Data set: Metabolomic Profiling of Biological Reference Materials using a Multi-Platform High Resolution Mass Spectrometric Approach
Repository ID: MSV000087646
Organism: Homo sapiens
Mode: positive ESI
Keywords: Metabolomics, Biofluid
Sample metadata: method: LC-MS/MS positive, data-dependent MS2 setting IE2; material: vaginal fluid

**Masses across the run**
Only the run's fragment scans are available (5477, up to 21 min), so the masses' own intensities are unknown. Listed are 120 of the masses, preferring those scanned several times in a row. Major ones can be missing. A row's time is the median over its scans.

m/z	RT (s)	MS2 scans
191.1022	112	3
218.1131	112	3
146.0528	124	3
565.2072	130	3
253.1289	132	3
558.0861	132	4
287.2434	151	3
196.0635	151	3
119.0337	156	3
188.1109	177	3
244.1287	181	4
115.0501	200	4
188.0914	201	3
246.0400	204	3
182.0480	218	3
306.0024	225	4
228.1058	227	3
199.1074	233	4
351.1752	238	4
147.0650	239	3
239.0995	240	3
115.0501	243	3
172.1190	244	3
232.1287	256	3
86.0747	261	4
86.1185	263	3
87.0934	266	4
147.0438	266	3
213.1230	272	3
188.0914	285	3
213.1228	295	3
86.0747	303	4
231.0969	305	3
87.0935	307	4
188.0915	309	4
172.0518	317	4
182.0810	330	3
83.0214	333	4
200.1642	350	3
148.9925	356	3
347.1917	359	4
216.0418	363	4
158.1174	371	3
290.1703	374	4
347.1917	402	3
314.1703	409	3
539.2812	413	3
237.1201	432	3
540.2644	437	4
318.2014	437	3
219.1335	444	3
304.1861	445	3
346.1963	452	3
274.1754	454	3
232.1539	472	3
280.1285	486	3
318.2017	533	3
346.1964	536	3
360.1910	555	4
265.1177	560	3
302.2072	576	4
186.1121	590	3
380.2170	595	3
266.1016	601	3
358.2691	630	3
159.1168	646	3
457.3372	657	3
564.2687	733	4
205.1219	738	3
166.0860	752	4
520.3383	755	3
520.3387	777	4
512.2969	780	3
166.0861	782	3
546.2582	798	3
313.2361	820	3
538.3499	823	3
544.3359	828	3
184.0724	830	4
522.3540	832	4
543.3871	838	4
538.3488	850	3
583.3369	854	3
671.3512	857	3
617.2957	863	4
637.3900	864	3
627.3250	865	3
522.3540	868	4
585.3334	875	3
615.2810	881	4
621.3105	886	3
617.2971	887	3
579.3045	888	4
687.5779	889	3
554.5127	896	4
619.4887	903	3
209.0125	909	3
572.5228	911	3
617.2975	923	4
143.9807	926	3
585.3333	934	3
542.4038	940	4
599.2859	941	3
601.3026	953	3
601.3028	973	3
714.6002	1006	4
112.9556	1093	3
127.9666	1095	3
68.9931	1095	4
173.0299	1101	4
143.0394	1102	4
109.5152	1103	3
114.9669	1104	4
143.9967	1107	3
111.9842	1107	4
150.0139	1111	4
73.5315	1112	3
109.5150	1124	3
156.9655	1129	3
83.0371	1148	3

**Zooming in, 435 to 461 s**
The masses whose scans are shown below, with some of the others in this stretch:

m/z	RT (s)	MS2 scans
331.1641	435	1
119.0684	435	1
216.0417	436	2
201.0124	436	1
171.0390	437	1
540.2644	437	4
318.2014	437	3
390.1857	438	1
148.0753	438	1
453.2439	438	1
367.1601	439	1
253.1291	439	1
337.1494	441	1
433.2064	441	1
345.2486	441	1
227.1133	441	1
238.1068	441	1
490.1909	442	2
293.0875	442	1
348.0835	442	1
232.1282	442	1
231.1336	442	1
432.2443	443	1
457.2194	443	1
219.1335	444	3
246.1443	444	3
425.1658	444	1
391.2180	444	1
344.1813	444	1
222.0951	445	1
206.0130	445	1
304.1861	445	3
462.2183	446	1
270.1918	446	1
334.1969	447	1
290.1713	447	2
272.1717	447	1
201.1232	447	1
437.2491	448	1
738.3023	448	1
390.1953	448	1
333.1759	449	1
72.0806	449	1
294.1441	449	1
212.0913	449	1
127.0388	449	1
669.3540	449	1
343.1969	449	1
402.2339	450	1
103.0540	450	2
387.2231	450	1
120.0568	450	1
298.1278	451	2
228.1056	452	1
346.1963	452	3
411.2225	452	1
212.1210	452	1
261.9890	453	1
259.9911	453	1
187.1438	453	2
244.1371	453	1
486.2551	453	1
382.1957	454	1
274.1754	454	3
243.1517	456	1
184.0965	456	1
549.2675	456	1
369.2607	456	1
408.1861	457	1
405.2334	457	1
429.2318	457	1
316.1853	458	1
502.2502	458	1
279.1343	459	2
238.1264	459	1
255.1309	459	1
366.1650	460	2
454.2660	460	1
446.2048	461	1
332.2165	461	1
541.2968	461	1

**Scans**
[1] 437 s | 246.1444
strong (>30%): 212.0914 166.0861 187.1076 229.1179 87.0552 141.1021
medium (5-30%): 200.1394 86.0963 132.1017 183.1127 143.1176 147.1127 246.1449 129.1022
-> Likely formula C10H19N3O4 ([M+H]+, ion C10H20N3O4+). Class: Carboxylic acids and derivatives.
Ranked candidates for C10H19N3O4 [M+H]+:
  Asparaginyl-Isoleucine, CCC(C)C(NC(=O)C(N)CC(N)=O)C(=O)O 18%
  Asn-Leu, CC(C)CC(NC(=O)C(N)CC(N)=O)C(=O)O 4%
  none of these 78%
Annotated peaks:
  86.0963 C5H12N+
  87.0552 C3H7N2O+
  129.1022 C6H13N2O+
  132.1017 C6H14NO2+
  141.1021 C7H13N2O+
  143.1176 C7H15N2O+
  147.1127 C6H15N2O2+ (loss of C4H5NO2)
  166.0861 C9H12NO2+
  183.1127 C9H15N2O2+ (loss of CH5NO2)
  187.1076 C8H15N2O3+ (loss of C2H5NO)
  200.1394 C9H18N3O2+ (loss of CH2O2)
  229.1179 C10H17N2O4+ (loss of NH3)
  246.1449 C10H20N3O4+ precursor

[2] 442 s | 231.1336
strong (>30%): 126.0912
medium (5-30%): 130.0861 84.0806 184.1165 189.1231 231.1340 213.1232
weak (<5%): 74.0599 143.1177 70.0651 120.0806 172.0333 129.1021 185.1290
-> Likely N,N'-Diacetyl-lysine, CC(=O)NCCCCC(NC(C)=O)C(=O)O (C10H18N2O4, [M+H]+). Class: Carboxylic acids and derivatives.
Ranked candidates for C10H18N2O4 [M+H]+:
  N,N'-Diacetyl-lysine, CC(=O)NCCCCC(NC(C)=O)C(=O)O 75%
  none of these 25%
Annotated peaks:
  84.0806 C5H10N+
  126.0912 C7H12NO+
  130.0861 C6H12NO2+
  189.1231 C8H17N2O3+ (loss of C2H2O)
  213.1232 C10H17N2O3+ (loss of H2O)
  231.1340 C10H19N2O4+ precursor

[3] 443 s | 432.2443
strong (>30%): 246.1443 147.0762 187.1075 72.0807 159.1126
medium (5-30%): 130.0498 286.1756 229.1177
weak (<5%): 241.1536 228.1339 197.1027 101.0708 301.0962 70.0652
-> Likely formula C18H33N5O7 ([M+H]+, ion C18H34N5O7+). Class: Carboxylic acids and derivatives.
Ranked candidates for C18H33N5O7 [M+H]+:
  CC(C)C(NC(=O)C(N)CO)C(=O)NC(C(=O)NC(CCC(N)=O)C(=O)O)C(C)C (in silico) 17%
  none of these 83%
Annotated peaks:
  72.0807 C4H10N+
  130.0498 C5H8NO3+
  147.0762 C5H11N2O3+
  159.1126 C7H15N2O2+
  187.1075 C8H15N2O3+
  229.1177 C10H17N2O4+
  241.1536 C12H21N2O3+
  246.1443 C10H20N3O4+
  286.1756 C13H24N3O4+

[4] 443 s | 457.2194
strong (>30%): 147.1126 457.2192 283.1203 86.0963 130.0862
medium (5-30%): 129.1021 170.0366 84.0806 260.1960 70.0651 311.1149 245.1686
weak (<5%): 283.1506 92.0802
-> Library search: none. No confident formula. Fragments with one fitting formula: 147.1126 C6H15N2O2+, 130.0862 C6H12NO2+, 129.1021 C6H13N2O+, 86.0963 C5H12N+, 84.0806 C5H10N+, 70.0651 C4H8N+. Often a marker: 86.0963 (leucine or isoleucine immonium), 84.0806 (lysine or pipecolate immonium); isomers are possible.

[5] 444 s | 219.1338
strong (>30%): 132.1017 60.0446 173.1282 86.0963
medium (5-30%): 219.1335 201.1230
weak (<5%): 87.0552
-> Serylleucine, C9H18N2O4, [M+H]+, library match (level 2). SMILES CC(C)CC(NC(=O)C(N)CO)C(=O)O Isomers are not excluded. Class: Organic acids and derivatives > Carboxylic acids and derivatives.
Annotated peaks:
  60.0446 C2H6NO+
  86.0963 C5H12N+
  87.0552 C3H7N2O+
  132.1017 C6H14NO2+ (loss of C3H5NO2)
  173.1282 C8H17N2O2+ (loss of CH2O2)
  201.1230 C9H17N2O3+ (loss of H2O)
  219.1335 C9H19N2O4+ precursor

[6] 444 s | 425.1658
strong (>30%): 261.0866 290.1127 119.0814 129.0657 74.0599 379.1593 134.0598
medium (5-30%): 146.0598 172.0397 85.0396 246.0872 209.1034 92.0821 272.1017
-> Best ion formula, uncertain: C18H25N4O8+.
Annotated peaks:
  74.0599 C3H8NO+
  85.0396 C3H5N2O+
  119.0814 C4H11N2O2+
  129.0657 C5H9N2O2+
  134.0598 C8H8NO+
  146.0598 C9H8NO+
  172.0397 C10H6NO2+
  209.1034 C9H13N4O2+
  246.0872 C12H12N3O3+
  261.0866 C13H13N2O4+
  272.1017 C14H14N3O3+
  290.1127 C14H16N3O4+
  379.1593 C17H23N4O6+ (loss of CH2O2)

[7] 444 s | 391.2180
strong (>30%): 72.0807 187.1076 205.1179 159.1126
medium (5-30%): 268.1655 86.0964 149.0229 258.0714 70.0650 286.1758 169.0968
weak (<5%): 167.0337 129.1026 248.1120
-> Likely formula C16H30N4O7 ([M+H]+, ion C16H31N4O7+). Class: Polypeptides.
Annotated peaks:
  70.0650 C4H8N+
  72.0807 C4H10N+
  86.0964 C5H12N+
  129.1026 C6H13N2O+
  149.0229 C8H5O3+
  159.1126 C7H15N2O2+
  167.0337 C8H7O4+
  169.0968 C8H13N2O2+
  187.1076 C8H15N2O3+
  205.1179 C8H17N2O4+
  248.1120 C10H18NO6+
  268.1655 C13H22N3O3+
  286.1758 C13H24N3O4+

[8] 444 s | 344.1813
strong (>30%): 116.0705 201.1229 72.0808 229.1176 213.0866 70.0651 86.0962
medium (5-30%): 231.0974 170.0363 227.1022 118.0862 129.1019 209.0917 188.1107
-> Likely formula C15H25N3O6 ([M+H]+, ion C15H26N3O6+). Class: Carboxylic acids and derivatives.
Ranked candidates for C15H25N3O6 [M+H]+:
  Val-Glu-Pro, CC(C)C(N)C(=O)NC(CCC(=O)O)C(=O)N1CCCC1C(=O)O 38%
  Glu-Val-Pro, CC(C)C(NC(=O)C(N)CCC(=O)O)C(=O)N1CCCC1C(=O)O 11%
  none of these 51%
Annotated peaks:
  70.0651 C4H8N+
  72.0808 C4H10N+
  86.0962 C5H12N+
  116.0705 C5H10NO2+
  118.0862 C5H12NO2+
  129.1019 C6H13N2O+
  170.0363 C11H6O2+•
  201.1229 C9H17N2O3+
  209.0917 C10H13N2O3+
  213.0866 C9H13N2O4+
  227.1022 C10H15N2O4+
  229.1176 C10H17N2O4+
  231.0974 C9H15N2O5+

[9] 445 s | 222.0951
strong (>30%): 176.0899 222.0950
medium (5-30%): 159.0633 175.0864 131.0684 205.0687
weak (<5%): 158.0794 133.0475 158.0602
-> Composition C11H13N2O3+; not identified further. The selected precursor is its M+1 isotope peak.

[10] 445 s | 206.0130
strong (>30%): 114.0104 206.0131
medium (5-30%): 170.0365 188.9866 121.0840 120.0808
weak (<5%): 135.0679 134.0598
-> Best ion formula, uncertain: C8H10Cl2NO+.
Annotated peaks:
  114.0104 C5H5ClN+ (loss of C3H5ClO)
  120.0808 C8H10N+ (loss of Cl2O)
  170.0365 C8H9ClNO+ (loss of HCl)
  188.9866 C8H7Cl2O+ (loss of NH3)
  206.0131 C8H10Cl2NO+ precursor

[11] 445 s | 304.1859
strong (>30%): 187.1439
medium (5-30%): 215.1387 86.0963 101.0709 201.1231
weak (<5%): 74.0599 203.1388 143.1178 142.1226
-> Likely formula C13H25N3O5 ([M+H]+, ion C13H26N3O5+). Class: Polypeptides.
Ranked candidates for C13H25N3O5 [M+H]+:
  Thr-Leu-Ala, CC(C)CC(NC(=O)C(N)C(C)O)C(=O)NC(C)C(=O)O 29%
  Thr-Ile-Ala, CCC(C)C(NC(=O)C(N)C(C)O)C(=O)NC(C)C(=O)O 12%
  none of these 59%
Annotated peaks:
  86.0963 C5H12N+
  101.0709 C4H9N2O+
  187.1439 C9H19N2O2+
  201.1231 C9H17N2O3+
  215.1387 C10H19N2O3+ (loss of C3H7NO2)

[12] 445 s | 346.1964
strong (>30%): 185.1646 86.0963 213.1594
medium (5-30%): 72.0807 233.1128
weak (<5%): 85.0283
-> Likely formula C15H27N3O6 ([M+H]+, ion C15H28N3O6+). Class: Polypeptides.
Annotated peaks:
  72.0807 C4H10N+
  86.0963 C5H12N+
  185.1646 C10H21N2O+
  213.1594 C11H21N2O2+
  233.1128 C9H17N2O5+

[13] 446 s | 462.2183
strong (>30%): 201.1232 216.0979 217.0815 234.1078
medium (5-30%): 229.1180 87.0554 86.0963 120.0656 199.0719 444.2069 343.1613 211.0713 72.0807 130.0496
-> Likely formula C18H31N5O9 ([M+H]+, ion C18H32N5O9+). Class: Polypeptides.
Annotated peaks:
  72.0807 C4H10N+
  86.0963 C5H12N+
  87.0554 C3H7N2O+
  120.0656 C4H10NO3+
  130.0496 C5H8NO3+
  199.0719 C8H11N2O4+
  201.1232 C9H17N2O3+
  211.0713 C9H11N2O4+
  216.0979 C8H14N3O4+
  217.0815 C8H13N2O5+
  229.1180 C10H17N2O4+
  234.1078 C8H16N3O5+
  343.1613 C14H23N4O6+
  444.2069 C18H30N5O8+ (loss of H2O)

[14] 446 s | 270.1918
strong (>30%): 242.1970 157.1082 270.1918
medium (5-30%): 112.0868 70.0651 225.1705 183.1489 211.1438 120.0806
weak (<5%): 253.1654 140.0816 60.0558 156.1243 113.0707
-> Best ion formula, uncertain: C12H24N5O2+. Class: Carboxylic acids and derivatives.
Annotated peaks:
  70.0651 C4H8N+
  112.0868 C5H10N3+
  120.0806 C8H10N+
  157.1082 C6H13N4O+
  183.1489 C10H19N2O+ (loss of C2H5N3O)
  211.1438 C11H19N2O2+ (loss of CH5N3)
  225.1705 C11H21N4O+ (loss of CH3NO)
  242.1970 C11H24N5O+ (loss of CO)
  253.1654 C12H21N4O2+ (loss of NH3)
  270.1918 C12H24N5O2+ precursor

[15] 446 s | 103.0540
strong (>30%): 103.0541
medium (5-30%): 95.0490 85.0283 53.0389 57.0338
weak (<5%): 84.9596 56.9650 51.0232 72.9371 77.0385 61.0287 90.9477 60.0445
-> Composition C8H7+; not identified further.

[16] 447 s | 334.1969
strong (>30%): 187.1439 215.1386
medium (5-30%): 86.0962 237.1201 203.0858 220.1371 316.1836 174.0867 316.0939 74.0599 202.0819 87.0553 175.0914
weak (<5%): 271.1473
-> Likely formula C14H27N3O6 ([M+H]+, ion C14H28N3O6+). A better scan would help confirm this.
Ranked candidates for C14H27N3O6 [M+H]+:
  Thr-Leu-Thr, CC(C)CC(NC(=O)C(N)C(C)O)C(=O)NC(C(=O)O)C(C)O 14%
  Thr-Ile-Thr, CCC(C)C(NC(=O)C(N)C(C)O)C(=O)NC(C(=O)O)C(C)O 8%
  none of these 78%
Annotated peaks:
  74.0599 C3H8NO+
  86.0962 C5H12N+
  87.0553 C3H7N2O+
  174.0867 C6H12N3O3+
  187.1439 C9H19N2O2+
  202.0819 C7H12N3O4+
  215.1386 C10H19N2O3+

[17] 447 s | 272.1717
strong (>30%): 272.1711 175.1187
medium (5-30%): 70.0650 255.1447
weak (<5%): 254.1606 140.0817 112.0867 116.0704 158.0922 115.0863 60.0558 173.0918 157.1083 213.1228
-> C11H21N5O3, [M+H]+: Prolylarginine or an isomer (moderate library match). N=C(N)NCCCC(NC(=O)C1CCCN1)C(=O)O. (Carboxylic acids and derivatives).
Annotated peaks:
  70.0650 C4H8N+
  112.0867 C5H10N3+
  115.0863 C5H11N2O+
  116.0704 C5H10NO2+
  140.0817 C6H10N3O+
  157.1083 C6H13N4O+
  158.0922 C6H12N3O2+
  175.1187 C6H15N4O2+ (loss of C5H7NO)
  213.1228 C10H17N2O3+ (loss of CH5N3)
  254.1606 C11H20N5O2+ (loss of H2O)
  255.1447 C11H19N4O3+ (loss of NH3)
  272.1711 C11H22N5O3+ precursor

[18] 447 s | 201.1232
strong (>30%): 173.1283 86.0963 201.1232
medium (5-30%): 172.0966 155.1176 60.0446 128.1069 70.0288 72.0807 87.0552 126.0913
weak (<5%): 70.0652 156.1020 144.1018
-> Appears at about the same time as scan 5, and together they fit one molecule, C9H18N2O4, as [M+H]+ there and [M+H-H2O]+ here. The ion is then C9H17N2O3+.
Annotated peaks:
  60.0446 C2H6NO+
  70.0288 C3H4NO+
  70.0652 C4H8N+
  72.0807 C4H10N+
  86.0963 C5H12N+
  87.0552 C3H7N2O+
  126.0913 C7H12NO+ (loss of C2H5NO2)
  128.1069 C7H14NO+ (loss of C2H3NO2)
  144.1018 C7H14NO2+ (loss of C2H3NO)
  155.1176 C8H15N2O+ (loss of CH2O2)
  172.0966 C8H14NO3+ (loss of CH3N)
  173.1283 C8H17N2O2+ (loss of CO)
  201.1232 C9H17N2O3+ precursor

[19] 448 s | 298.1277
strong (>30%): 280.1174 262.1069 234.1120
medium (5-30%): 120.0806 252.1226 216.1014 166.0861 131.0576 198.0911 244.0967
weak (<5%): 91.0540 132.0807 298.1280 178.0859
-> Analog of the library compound (O=CC(NC(Cc1ccccc1)C(=O)O)C(O)C(O)C(O)CO); mass difference -30.0106, -CH2O. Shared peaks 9, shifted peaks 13. Likely C14H19NO6, observed as [M+H]+. The scaffold is a hypothesis.
Annotated peaks:
  91.0540 C7H7+
  120.0806 C8H10N+
  132.0807 C9H10N+
  166.0861 C9H12NO2+
  178.0859 C10H12NO2+
  198.0911 C13H12NO+
  216.1014 C13H14NO2+
  234.1120 C13H16NO3+ (loss of CH2O2 + H2O)
  244.0967 C14H14NO3+ (loss of 3 H2O)
  252.1226 C13H18NO4+ (loss of CH2O2)
  262.1069 C14H16NO4+ (loss of 2 H2O)
  280.1174 C14H18NO5+ (loss of H2O)
  298.1280 C14H20NO6+ precursor

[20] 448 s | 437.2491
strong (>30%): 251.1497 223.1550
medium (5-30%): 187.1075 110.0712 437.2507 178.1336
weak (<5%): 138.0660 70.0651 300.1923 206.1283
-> Likely formula C20H32N6O5 ([M+H]+, ion C20H33N6O5+). Class: Polypeptides.
Ranked candidates for C20H32N6O5 [M+H]+:
  CCC(C)C(NC(=O)C(N)Cc1cnc[nH]1)C(=O)N1CCCC1C(=O)NC(C)C(=O)O (in silico) 9%
  CC(C)CC(NC(=O)C(N)Cc1cnc[nH]1)C(=O)N1CCCC1C(=O)NC(C)C(=O)O (in silico) 4%
  none of these 87%
Annotated peaks:
  70.0651 C4H8N+
  110.0712 C5H8N3+
  138.0660 C6H8N3O+
  178.1336 C10H16N3+
  187.1075 C8H15N2O3+
  223.1550 C11H19N4O+
  251.1497 C12H19N4O2+
  437.2507 C20H33N6O5+ precursor

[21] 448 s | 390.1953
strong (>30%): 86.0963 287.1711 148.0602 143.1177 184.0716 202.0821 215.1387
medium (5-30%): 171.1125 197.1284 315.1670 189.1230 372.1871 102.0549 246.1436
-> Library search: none. No confident formula. Fragments with one fitting formula: 171.1125 C8H15N2O2+, 148.0602 C5H10NO4+, 143.1177 C7H15N2O+, 102.0549 C4H8NO2+, 86.0963 C5H12N+.

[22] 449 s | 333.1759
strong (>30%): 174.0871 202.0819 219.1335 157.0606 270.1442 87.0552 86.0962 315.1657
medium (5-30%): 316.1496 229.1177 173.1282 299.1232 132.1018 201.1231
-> Likely formula C13H24N4O6 ([M+H]+, ion C13H25N4O6+). Class: Polypeptides.
Ranked candidates for C13H24N4O6 [M+H]+:
  Asn-Ser-Leu, CC(C)CC(NC(=O)C(CO)NC(=O)C(N)CC(N)=O)C(=O)O 21%
  none of these 79%
Annotated peaks:
  86.0962 C5H12N+
  87.0552 C3H7N2O+
  132.1018 C6H14NO2+
  157.0606 C6H9N2O3+
  173.1282 C8H17N2O2+
  174.0871 C6H12N3O3+
  201.1231 C9H17N2O3+
  202.0819 C7H12N3O4+
  219.1335 C9H19N2O4+
  229.1177 C10H17N2O4+
  270.1442 C12H20N3O4+ (loss of CH5NO2)
  315.1657 C13H23N4O5+ (loss of H2O)
  316.1496 C13H22N3O6+ (loss of NH3)

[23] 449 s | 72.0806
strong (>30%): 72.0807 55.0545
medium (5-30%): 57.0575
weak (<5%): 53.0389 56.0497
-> Composition C4H10N+; not identified further. May be an in-source fragment.
Annotated peaks:
  55.0545 C4H7+ (loss of NH3)
  72.0807 C4H10N+ precursor

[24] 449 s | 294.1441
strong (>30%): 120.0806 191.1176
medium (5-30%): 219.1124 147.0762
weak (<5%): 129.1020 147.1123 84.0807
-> Likely Phe-Ala-Gly, CC(NC(=O)C(N)Cc1ccccc1)C(=O)NCC(=O)O or a close isomer (C14H19N3O4, [M+H]+). Class: Polypeptides.
Annotated peaks:
  120.0806 C8H10N+
  147.0762 C5H11N2O3+
  191.1176 C11H15N2O+
  219.1124 C12H15N2O2+ (loss of C2H5NO2)

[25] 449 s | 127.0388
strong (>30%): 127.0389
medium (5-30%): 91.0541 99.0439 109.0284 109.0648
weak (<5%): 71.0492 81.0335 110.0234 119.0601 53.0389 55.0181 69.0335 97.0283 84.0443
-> Composition C6H7O3+; not identified further.

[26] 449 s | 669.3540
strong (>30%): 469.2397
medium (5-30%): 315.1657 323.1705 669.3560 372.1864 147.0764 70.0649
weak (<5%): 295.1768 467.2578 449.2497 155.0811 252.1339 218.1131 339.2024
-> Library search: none. Candidate ion formulas, none certain: C28H53N4O14+, score 0.17. Fragments with one fitting formula: 147.0764 C5H11N2O3+, 70.0649 C4H8N+.

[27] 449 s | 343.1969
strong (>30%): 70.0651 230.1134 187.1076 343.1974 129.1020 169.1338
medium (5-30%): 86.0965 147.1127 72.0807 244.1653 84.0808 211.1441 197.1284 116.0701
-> Likely formula C15H26N4O5 ([M+H]+, ion C15H27N4O5+).
Ranked candidates for C15H26N4O5 [M+H]+:
  Ile-Pro-Asn, CCC(C)C(N)C(=O)N1CCCC1C(=O)NC(CC(N)=O)C(=O)O 15%
  CCC(C)C(N)C(=O)N1CCCC1C(=O)NC(CC(=O)O)C(N)=O (in silico) 3%
  none of these 82%
Annotated peaks:
  70.0651 C4H8N+
  72.0807 C4H10N+
  84.0808 C5H10N+
  86.0965 C5H12N+
  116.0701 C5H10NO2+
  129.1020 C6H13N2O+
  147.1127 C6H15N2O2+
  169.1338 C9H17N2O+
  187.1076 C8H15N2O3+
  197.1284 C10H17N2O2+
  211.1441 C11H19N2O2+
  230.1134 C9H16N3O4+
  244.1653 C11H22N3O3+ (loss of C4H5NO2)
  343.1974 C15H27N4O5+ precursor

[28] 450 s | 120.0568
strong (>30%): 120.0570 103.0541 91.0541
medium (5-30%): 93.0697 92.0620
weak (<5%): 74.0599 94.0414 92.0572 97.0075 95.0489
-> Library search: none. No confident formula. Fragments with one fitting formula: 103.0541 C8H7+, 91.0541 C7H7+. Often a marker: 91.0541 (benzyl or tropylium); isomers are possible.

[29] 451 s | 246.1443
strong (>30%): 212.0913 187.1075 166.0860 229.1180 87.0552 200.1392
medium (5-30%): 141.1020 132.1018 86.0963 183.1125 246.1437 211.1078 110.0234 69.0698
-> Likely formula C10H19N3O4 ([M+H]+, ion C10H20N3O4+). Class: Carboxylic acids and derivatives.
Ranked candidates for C10H19N3O4 [M+H]+:
  Asparaginyl-Isoleucine, CCC(C)C(NC(=O)C(N)CC(N)=O)C(=O)O 18%
  Asn-Leu, CC(C)CC(NC(=O)C(N)CC(N)=O)C(=O)O 4%
  none of these 78%
Annotated peaks:
  69.0698 C5H9+
  86.0963 C5H12N+
  87.0552 C3H7N2O+
  110.0234 C5H4NO2+
  132.1018 C6H14NO2+
  141.1020 C7H13N2O+
  166.0860 C9H12NO2+
  183.1125 C9H15N2O2+ (loss of CH5NO2)
  187.1075 C8H15N2O3+ (loss of C2H5NO)
  200.1392 C9H18N3O2+ (loss of CH2O2)
  211.1078 C10H15N2O3+ (loss of H2O + NH3)
  229.1180 C10H17N2O4+ (loss of NH3)
  246.1437 C10H20N3O4+ precursor

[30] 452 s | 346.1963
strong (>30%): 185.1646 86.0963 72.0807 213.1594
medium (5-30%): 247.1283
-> Likely formula C15H27N3O6 ([M+H]+, ion C15H28N3O6+). Class: Polypeptides.
Annotated peaks:
  72.0807 C4H10N+
  86.0963 C5H12N+
  185.1646 C10H21N2O+
  213.1594 C11H21N2O2+
  247.1283 C10H19N2O5+ (loss of C5H9NO)

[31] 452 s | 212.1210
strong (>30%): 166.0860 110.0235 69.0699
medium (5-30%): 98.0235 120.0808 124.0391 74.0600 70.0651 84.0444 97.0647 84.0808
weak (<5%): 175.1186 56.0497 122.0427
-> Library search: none. No confident formula. Fragments with one fitting formula: 120.0808 C8H10N+, 84.0808 C5H10N+, 70.0651 C4H8N+, 69.0699 C5H9+. Often a marker: 120.0808 (phenylalanine immonium); isomers are possible.

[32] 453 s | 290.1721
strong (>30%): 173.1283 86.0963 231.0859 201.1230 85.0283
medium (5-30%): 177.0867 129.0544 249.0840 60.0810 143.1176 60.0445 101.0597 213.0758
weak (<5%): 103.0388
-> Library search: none. No confident formula. Fragments with one fitting formula: 173.1283 C8H17N2O2+, 143.1176 C7H15N2O+, 129.0544 C6H9O3+, 101.0597 C5H9O2+, 86.0963 C5H12N+, 85.0283 C4H5O2+, 60.0810 C3H10N+, 60.0445 C2H6NO+. Often a marker: 86.0963 (leucine or isoleucine immonium), 85.0283 (the acylcarnitine marker); isomers are possible.

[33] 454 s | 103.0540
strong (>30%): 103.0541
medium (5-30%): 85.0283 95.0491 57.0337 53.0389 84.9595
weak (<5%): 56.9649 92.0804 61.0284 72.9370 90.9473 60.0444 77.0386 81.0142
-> Composition C8H7+; not identified further. A better scan would help confirm this.

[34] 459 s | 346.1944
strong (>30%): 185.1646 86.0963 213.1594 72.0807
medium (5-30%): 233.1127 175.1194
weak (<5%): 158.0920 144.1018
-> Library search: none. No confident formula. Fragments with one fitting formula: 86.0963 C5H12N+, 72.0807 C4H10N+. Often a marker: 86.0963 (leucine or isoleucine immonium); isomers are possible.

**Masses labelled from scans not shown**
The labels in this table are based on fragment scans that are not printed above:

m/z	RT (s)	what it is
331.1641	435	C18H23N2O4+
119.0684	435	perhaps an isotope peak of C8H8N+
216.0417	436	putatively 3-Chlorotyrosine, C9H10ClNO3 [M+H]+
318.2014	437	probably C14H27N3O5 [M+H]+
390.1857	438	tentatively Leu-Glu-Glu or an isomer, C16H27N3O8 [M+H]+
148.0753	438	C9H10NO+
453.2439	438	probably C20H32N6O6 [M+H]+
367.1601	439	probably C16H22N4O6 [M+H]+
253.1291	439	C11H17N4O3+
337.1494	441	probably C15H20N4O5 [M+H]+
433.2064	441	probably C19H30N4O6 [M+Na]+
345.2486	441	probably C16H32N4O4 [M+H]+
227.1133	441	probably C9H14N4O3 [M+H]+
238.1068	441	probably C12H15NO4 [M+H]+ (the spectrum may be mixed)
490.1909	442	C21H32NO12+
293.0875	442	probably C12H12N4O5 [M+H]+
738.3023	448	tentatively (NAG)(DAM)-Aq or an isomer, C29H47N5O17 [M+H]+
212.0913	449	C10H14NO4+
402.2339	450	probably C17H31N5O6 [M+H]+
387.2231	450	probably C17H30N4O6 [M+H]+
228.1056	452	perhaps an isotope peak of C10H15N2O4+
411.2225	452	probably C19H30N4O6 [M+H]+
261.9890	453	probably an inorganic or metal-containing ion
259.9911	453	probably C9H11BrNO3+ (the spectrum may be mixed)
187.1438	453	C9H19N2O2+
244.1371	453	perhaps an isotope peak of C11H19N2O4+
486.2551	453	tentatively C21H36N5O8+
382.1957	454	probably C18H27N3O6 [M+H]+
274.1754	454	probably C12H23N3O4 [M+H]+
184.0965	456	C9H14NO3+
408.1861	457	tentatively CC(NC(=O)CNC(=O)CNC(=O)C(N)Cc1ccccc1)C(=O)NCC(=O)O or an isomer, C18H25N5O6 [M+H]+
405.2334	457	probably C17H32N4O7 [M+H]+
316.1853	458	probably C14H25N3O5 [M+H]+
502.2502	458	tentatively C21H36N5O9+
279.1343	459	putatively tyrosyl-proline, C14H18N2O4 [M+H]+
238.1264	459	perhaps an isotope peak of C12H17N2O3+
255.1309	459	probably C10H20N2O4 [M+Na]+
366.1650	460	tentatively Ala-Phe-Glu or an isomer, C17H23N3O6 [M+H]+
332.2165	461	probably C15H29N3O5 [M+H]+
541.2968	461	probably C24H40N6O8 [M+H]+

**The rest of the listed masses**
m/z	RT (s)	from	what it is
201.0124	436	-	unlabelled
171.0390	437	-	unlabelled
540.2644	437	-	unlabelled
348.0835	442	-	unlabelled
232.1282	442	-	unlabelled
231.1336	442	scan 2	likely N,N'-Diacetyl-lysine, C10H18N2O4 [M+H]+
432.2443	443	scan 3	probably C18H33N5O7 [M+H]+
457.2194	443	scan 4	unlabelled
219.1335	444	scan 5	putatively Serylleucine or an isomer, C9H18N2O4 [M+H]+
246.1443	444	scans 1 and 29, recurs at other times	probably C10H19N3O4 [M+H]+ (perhaps background, or a peak's tail)
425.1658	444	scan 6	tentatively C18H25N4O8+
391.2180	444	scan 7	probably C16H30N4O7 [M+H]+
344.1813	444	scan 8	probably C15H25N3O6 [M+H]+
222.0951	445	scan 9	perhaps an isotope peak of C11H13N2O3+
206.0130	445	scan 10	tentatively C8H10Cl2NO+
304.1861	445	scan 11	probably C13H25N3O5 [M+H]+
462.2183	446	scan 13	probably C18H31N5O9 [M+H]+
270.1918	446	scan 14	tentatively C12H24N5O2+
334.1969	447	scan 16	probably C14H27N3O6 [M+H]+
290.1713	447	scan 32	unlabelled
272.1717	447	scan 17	tentatively Prolylarginine or an isomer, C11H21N5O3 [M+H]+
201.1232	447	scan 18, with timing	probably [M+H-H2O]+ of the molecule that gives 219.1335 (putatively Serylleucine or an isomer)
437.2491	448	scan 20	probably C20H32N6O5 [M+H]+
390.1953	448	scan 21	unlabelled
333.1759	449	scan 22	probably C13H24N4O6 [M+H]+
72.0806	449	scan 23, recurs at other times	C4H10N+ (perhaps background, or a peak's tail)
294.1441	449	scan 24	likely Phe-Ala-Gly or an isomer, C14H19N3O4 [M+H]+
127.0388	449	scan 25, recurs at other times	probably C6H7O3+ (perhaps background, or a peak's tail)
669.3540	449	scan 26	unlabelled
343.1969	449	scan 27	probably C15H26N4O5 [M+H]+
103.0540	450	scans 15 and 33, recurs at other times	probably C8H7+ (perhaps background, or a peak's tail)
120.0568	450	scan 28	unlabelled
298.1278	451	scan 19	probably C14H19NO6 [M+H]+
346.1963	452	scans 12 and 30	probably C15H27N3O6 [M+H]+
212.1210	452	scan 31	unlabelled
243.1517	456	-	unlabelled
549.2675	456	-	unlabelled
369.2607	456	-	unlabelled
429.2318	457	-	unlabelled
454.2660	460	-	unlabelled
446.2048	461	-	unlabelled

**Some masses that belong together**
- At 444 s, 2 masses probably come from one molecule, putatively Serylleucine or an isomer (C9H18N2O4): 219.1335 [M+H]+ and 201.1232 [M+H-H2O]+.